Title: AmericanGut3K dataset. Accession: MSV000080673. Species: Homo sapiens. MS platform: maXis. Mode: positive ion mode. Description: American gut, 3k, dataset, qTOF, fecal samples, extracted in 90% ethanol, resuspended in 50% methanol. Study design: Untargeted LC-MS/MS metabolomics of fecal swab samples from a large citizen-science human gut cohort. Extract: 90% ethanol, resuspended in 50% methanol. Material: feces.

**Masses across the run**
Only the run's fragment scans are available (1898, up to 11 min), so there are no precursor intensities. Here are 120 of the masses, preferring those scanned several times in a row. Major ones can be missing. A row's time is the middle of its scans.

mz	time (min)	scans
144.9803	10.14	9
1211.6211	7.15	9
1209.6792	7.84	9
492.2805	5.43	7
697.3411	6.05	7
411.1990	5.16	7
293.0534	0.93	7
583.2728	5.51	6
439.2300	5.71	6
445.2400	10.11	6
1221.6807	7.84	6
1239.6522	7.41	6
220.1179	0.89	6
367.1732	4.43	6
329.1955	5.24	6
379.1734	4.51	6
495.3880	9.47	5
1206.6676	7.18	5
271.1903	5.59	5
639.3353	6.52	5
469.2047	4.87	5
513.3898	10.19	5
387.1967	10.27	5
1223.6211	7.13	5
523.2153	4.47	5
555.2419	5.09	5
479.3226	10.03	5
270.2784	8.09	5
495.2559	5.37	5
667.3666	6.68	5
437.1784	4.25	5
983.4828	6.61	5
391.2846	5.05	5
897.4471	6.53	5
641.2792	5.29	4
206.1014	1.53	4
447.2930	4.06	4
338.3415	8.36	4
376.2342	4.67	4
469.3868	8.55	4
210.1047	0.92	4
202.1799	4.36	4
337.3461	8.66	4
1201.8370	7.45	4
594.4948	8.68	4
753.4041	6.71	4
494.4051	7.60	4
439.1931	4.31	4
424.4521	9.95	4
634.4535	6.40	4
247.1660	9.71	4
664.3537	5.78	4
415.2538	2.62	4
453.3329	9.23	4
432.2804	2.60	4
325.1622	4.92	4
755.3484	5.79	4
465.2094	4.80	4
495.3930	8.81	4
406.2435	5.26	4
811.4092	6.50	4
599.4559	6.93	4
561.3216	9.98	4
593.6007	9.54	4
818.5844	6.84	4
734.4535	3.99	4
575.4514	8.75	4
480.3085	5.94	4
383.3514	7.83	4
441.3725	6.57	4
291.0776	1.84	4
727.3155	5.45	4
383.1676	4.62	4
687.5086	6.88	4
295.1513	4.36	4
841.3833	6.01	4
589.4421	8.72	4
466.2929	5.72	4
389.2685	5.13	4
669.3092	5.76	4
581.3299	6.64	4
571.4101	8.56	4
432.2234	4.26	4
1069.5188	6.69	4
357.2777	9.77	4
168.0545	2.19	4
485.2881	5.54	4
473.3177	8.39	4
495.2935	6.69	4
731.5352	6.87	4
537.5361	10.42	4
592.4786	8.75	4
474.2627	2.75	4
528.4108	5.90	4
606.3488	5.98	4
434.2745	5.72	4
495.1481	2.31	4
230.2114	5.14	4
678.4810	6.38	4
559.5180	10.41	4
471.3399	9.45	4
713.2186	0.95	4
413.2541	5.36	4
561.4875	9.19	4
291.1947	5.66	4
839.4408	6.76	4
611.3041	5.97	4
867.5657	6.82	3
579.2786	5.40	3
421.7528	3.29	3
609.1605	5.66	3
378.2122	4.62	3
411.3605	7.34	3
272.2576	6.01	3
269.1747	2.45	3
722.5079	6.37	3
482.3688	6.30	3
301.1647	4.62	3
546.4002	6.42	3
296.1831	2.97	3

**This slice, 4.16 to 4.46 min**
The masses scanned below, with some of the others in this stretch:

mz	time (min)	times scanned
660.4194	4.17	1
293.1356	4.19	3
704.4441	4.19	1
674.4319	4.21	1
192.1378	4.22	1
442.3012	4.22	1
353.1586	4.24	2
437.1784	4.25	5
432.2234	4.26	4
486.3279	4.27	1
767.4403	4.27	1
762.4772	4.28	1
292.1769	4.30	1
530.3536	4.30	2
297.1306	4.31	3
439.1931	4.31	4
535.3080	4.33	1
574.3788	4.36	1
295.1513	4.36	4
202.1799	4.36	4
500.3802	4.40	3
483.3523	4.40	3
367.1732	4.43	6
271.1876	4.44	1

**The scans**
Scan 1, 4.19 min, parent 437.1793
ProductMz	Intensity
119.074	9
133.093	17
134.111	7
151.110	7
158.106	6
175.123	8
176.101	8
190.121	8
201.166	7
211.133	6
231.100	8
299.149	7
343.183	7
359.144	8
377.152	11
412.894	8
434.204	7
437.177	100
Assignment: Ion formula probably C20H30NaO9+. A better scan would help confirm this.

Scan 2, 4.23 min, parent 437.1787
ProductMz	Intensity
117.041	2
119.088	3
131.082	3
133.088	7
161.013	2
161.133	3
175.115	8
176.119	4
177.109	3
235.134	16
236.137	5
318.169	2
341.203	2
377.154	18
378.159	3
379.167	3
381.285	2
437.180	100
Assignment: The ion is C20H30NaO9+. A better scan would help confirm this.

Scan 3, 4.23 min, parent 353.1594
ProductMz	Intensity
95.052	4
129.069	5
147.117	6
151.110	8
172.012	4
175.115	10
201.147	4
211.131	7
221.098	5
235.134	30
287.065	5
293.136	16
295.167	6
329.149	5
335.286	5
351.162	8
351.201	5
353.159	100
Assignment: Ion formula probably C16H26NaO7+. A better scan would help confirm this.

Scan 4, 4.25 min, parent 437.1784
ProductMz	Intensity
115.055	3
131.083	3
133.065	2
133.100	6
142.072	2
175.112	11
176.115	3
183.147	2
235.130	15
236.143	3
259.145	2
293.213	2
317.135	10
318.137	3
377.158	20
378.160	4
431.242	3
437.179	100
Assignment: Ion formula probably C20H30NaO9+. (p = 0.82).
Annotated peaks:
- 437.179 precursor
- 317.135 C16H22NaO5+
- 235.130 C12H20NaO3+
- 175.112 C12H15O+
- 133.065 C9H9O+

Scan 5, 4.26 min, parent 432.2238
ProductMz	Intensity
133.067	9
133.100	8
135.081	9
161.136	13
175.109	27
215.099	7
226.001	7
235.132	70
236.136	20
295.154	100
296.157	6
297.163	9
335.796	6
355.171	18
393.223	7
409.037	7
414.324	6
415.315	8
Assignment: Ion formula probably C20H34NO9+. A better scan would help confirm this. (p = 0.82).
Annotated peaks:
- 295.154 C16H23O5+
- 235.132 C14H19O3+
- 135.081 C9H11O+

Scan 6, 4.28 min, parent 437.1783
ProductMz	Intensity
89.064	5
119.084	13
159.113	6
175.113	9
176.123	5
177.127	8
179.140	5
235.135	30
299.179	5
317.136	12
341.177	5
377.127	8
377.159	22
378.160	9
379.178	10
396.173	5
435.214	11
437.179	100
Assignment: Ion formula probably C20H30NaO9+. A better scan would help confirm this.

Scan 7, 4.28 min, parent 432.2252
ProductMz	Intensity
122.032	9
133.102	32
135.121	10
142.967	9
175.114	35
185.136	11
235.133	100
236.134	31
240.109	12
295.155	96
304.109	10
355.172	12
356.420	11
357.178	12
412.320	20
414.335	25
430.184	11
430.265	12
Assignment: Ion formula probably C20H34NO9+. A better scan would help confirm this. (p = 0.79).
Annotated peaks:
- 357.178 C17H27NO7+•
- 295.155 C16H23O5+
- 240.109 C8H18NO7+
- 235.133 C14H19O3+

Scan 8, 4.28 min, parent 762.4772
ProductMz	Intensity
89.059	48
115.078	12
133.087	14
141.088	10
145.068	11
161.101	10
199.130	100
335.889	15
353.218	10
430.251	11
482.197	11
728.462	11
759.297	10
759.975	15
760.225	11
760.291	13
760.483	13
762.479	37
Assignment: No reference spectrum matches. No formula scored well. Low-mass fragments fit 89.059 C4H9O2+. Often a marker: 89.059 (polyethylene glycol unit); isomers are possible.

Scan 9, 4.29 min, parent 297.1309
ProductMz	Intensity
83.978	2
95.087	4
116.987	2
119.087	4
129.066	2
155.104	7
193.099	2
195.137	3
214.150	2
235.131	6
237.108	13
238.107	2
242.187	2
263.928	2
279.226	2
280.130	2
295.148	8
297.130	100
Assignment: Ion C13H22NaO6+, likely [M+Na]+ of C13H22O6; structure open.

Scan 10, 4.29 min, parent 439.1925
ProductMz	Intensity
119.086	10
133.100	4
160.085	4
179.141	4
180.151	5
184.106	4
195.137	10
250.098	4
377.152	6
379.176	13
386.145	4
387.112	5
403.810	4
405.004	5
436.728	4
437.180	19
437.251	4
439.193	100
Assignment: Ion formula probably C20H32NaO9+. A better scan would help confirm this.

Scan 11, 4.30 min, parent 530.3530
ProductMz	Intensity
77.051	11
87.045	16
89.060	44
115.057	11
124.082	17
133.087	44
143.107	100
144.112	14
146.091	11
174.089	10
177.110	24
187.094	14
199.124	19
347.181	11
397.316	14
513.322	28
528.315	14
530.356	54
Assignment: The ion is C24H52NO11+. A better scan would help confirm this.

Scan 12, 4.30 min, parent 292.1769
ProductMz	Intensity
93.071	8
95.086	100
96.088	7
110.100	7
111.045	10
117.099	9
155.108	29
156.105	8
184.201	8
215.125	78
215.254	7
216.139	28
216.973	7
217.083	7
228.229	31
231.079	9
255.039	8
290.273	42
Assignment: Elutes with scan 9, and together they fit one molecule, C13H22O6, as [M+Na]+ there and [M+NH4]+ here. So this ion is probably C13H26NO6+.

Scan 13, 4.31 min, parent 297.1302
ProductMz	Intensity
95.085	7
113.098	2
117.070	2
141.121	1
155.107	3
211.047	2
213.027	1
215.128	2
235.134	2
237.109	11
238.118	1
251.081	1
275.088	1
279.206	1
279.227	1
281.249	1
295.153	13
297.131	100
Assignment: Ion formula probably C13H22NaO6+. A better scan would help confirm this. (p = 0.81).
Candidates for C13H22O6 [M+Na]+, with the chance of each:
- 4,7-diacetyloxyheptyl acetate, CC(=O)OCCCC(CCCOC(C)=O)OC(C)=O 14%
- none of these 86%
Annotated peaks:
- 297.131 precursor
- 237.109 C11H18NaO4+ (C2H4O2 lost)
- 215.128 C11H19O4+ (C2H3NaO2 lost)
- 155.107 C9H15O2+
- 117.070 C9H9+
- 95.085 C7H11+

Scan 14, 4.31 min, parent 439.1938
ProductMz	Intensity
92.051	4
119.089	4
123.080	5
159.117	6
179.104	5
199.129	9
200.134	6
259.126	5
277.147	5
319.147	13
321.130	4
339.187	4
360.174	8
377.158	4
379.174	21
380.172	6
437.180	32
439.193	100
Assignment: Ion formula probably C20H32NaO9+. A better scan would help confirm this.

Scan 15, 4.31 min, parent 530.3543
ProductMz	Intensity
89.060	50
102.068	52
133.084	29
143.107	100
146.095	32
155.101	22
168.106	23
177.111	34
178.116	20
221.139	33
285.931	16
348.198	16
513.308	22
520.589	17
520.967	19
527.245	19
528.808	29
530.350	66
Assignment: The ion is C24H52NO11+. A better scan would help confirm this.

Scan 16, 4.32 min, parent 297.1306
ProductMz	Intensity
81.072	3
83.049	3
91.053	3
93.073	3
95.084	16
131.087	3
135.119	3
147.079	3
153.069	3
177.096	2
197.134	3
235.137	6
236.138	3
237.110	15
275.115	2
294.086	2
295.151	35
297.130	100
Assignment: Ion C13H22NaO6+, likely [M+Na]+ of C13H22O6; structure open.

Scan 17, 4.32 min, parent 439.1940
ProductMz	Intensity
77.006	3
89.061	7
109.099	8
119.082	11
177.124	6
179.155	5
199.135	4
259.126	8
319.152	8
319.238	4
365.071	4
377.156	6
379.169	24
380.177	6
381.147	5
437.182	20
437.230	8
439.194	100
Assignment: Ion formula probably C20H32NaO9+.

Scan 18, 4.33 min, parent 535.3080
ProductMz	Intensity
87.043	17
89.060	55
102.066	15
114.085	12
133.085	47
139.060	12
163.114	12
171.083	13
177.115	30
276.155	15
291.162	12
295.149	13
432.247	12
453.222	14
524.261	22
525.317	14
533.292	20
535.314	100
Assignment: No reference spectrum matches. No formula scored well. Low-mass fragments fit 89.060 C4H9O2+, 87.043 C4H7O2+. Often a marker: 89.060 (polyethylene glycol unit); isomers are possible.

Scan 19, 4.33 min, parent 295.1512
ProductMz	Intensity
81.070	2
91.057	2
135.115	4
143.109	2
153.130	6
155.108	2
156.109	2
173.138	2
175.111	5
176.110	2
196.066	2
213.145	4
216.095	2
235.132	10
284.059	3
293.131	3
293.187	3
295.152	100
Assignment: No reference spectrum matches. No formula scored well. Low-mass fragments fit 173.138 C7H17N4O+, 81.070 C6H9+.

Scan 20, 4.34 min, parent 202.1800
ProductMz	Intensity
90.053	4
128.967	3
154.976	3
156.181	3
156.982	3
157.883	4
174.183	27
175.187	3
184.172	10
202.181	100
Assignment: The ion is C11H24NO2+. A better scan would help confirm this.

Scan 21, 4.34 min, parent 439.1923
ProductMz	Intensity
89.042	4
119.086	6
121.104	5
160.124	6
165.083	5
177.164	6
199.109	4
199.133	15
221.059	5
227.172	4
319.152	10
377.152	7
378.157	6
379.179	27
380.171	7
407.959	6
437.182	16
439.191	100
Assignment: Ion formula probably C20H32NaO9+. A better scan would help confirm this.

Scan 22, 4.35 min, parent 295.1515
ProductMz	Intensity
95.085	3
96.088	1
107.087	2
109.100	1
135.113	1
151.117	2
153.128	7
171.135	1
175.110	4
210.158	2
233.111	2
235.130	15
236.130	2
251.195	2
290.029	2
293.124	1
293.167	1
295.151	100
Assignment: Ion C14H24NaO5+, likely [M+Na]+ of C14H24O5; structure open. (p = 0.75).
Candidates for C14H24O5 [M+Na]+, with the chance of each:
- CC(=O)OC1CC(C(C)(C)O)C(OC(C)=O)CC1C 15%
- CC(=O)OCC(C)(OC(C)=O)C1CCC(CO)CC1 (in silico) 5%
- none of these 80%
Annotated peaks:
- 295.151 precursor
- 235.130 C12H20NaO3+ (C2H4O2 lost)
- 175.110 C10H16NaO+
- 153.128 C10H17O+
- 95.085 C7H11+

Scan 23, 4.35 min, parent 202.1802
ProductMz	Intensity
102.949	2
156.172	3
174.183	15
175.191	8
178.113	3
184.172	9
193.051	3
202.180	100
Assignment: The ion is C11H24NO2+. A better scan would help confirm this.

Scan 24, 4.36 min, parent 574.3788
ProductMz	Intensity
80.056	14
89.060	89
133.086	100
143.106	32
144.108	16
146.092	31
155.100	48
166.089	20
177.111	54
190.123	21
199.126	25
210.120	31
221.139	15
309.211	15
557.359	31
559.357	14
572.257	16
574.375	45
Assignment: Ion formula probably C26H56NO12+.

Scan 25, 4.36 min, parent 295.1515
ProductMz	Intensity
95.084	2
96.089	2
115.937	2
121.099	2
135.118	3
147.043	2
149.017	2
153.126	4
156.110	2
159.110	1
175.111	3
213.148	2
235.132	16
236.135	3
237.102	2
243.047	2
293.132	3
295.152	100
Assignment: Ion formula probably C14H24NaO5+. (p = 0.84).
Candidates for C14H24O5 [M+Na]+, with the chance of each:
- CC(=O)OC1CC(C(C)(C)O)C(OC(C)=O)CC1C 10%
- none of these 90%
Annotated peaks:
- 295.152 precursor
- 235.132 C14H19O3+
- 213.148 C12H21O3+ (C2H3NaO2 lost)
- 175.111 C12H15O+
- 147.043 C9H7O2+

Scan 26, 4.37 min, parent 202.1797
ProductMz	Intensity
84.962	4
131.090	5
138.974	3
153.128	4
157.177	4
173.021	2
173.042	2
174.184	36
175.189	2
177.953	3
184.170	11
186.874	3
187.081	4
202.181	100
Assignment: Ion C11H24NO2+, likely [M+H]+ of C11H23NO2; structure open.

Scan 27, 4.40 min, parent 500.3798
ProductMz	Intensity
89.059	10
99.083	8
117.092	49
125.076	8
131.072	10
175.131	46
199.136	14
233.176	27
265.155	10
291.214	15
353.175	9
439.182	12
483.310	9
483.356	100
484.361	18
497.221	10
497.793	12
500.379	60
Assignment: Ion formula probably C24H54NO9+.

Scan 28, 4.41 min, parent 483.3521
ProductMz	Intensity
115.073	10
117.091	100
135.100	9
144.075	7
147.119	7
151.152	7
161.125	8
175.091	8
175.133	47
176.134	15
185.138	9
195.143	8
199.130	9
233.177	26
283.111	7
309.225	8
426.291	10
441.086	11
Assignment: Likely PPG (8), CC(O)COC(C)COC(C)COC(C)COC(C)COC(C)COC(C)COC(C)CO (C24H50O9, [M+H]+). (p = 0.83).
Candidates for C24H50O9 [M+H]+, with the chance of each:
- PPG (8), CC(O)COC(C)COC(C)COC(C)COC(C)COC(C)COC(C)COC(C)CO 83%
- CC(O)COC(C)COC(C)COC(C)COCC(C)OCC(C)OCC(C)OCC(C)O 5%
- none of these 12%
Annotated peaks:
- 309.225 C15H33O6+
- 175.133 C9H19O3+
- 117.091 C6H13O2+

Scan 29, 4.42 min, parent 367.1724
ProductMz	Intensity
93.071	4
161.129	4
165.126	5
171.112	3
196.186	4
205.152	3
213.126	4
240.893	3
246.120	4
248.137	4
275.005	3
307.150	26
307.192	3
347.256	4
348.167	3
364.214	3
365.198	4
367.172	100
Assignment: Ion formula probably C17H28NaO7+.

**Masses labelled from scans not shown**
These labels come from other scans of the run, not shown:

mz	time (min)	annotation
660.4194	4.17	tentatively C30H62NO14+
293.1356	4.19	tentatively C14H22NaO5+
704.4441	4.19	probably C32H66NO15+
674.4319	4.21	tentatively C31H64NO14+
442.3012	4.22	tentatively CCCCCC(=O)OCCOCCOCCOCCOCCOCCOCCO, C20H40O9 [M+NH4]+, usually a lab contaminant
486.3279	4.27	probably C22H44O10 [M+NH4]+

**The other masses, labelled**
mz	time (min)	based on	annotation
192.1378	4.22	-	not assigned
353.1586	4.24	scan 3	tentatively C16H26NaO7+
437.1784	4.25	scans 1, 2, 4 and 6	tentatively C20H30NaO9+
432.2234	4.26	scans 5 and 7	tentatively C20H34NO9+
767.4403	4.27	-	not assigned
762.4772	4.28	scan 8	not assigned
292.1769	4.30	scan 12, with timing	probably [M+NH4]+ of the molecule that gives 297.1306 (C13H22O6)
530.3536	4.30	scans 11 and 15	probably C24H52NO11+
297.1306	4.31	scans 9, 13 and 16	probably C13H22O6 [M+Na]+
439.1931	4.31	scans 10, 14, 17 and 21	tentatively C20H32NaO9+
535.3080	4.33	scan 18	not assigned
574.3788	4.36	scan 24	tentatively C26H56NO12+
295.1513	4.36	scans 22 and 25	probably C14H24O5 [M+Na]+
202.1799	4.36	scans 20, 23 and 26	probably C11H23NO2 [M+H]+
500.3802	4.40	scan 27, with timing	probably [M+NH4]+ of the molecule that gives 483.3523 (likely PPG (8)), usually a lab contaminant
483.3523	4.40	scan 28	likely PPG (8), C24H50O9 [M+H]+, usually a lab contaminant
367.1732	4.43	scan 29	tentatively C17H28NaO7+
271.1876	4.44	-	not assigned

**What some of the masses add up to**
- At 4.31 min, 2 masses probably come from one molecule, C13H22O6: 297.1306 [M+Na]+ and 292.1769 [M+NH4]+.
- At 4.40 min, 2 masses probably come from one molecule, likely PPG (8) (C24H50O9), usually a lab contaminant: 483.3523 [M+H]+ and 500.3802 [M+NH4]+.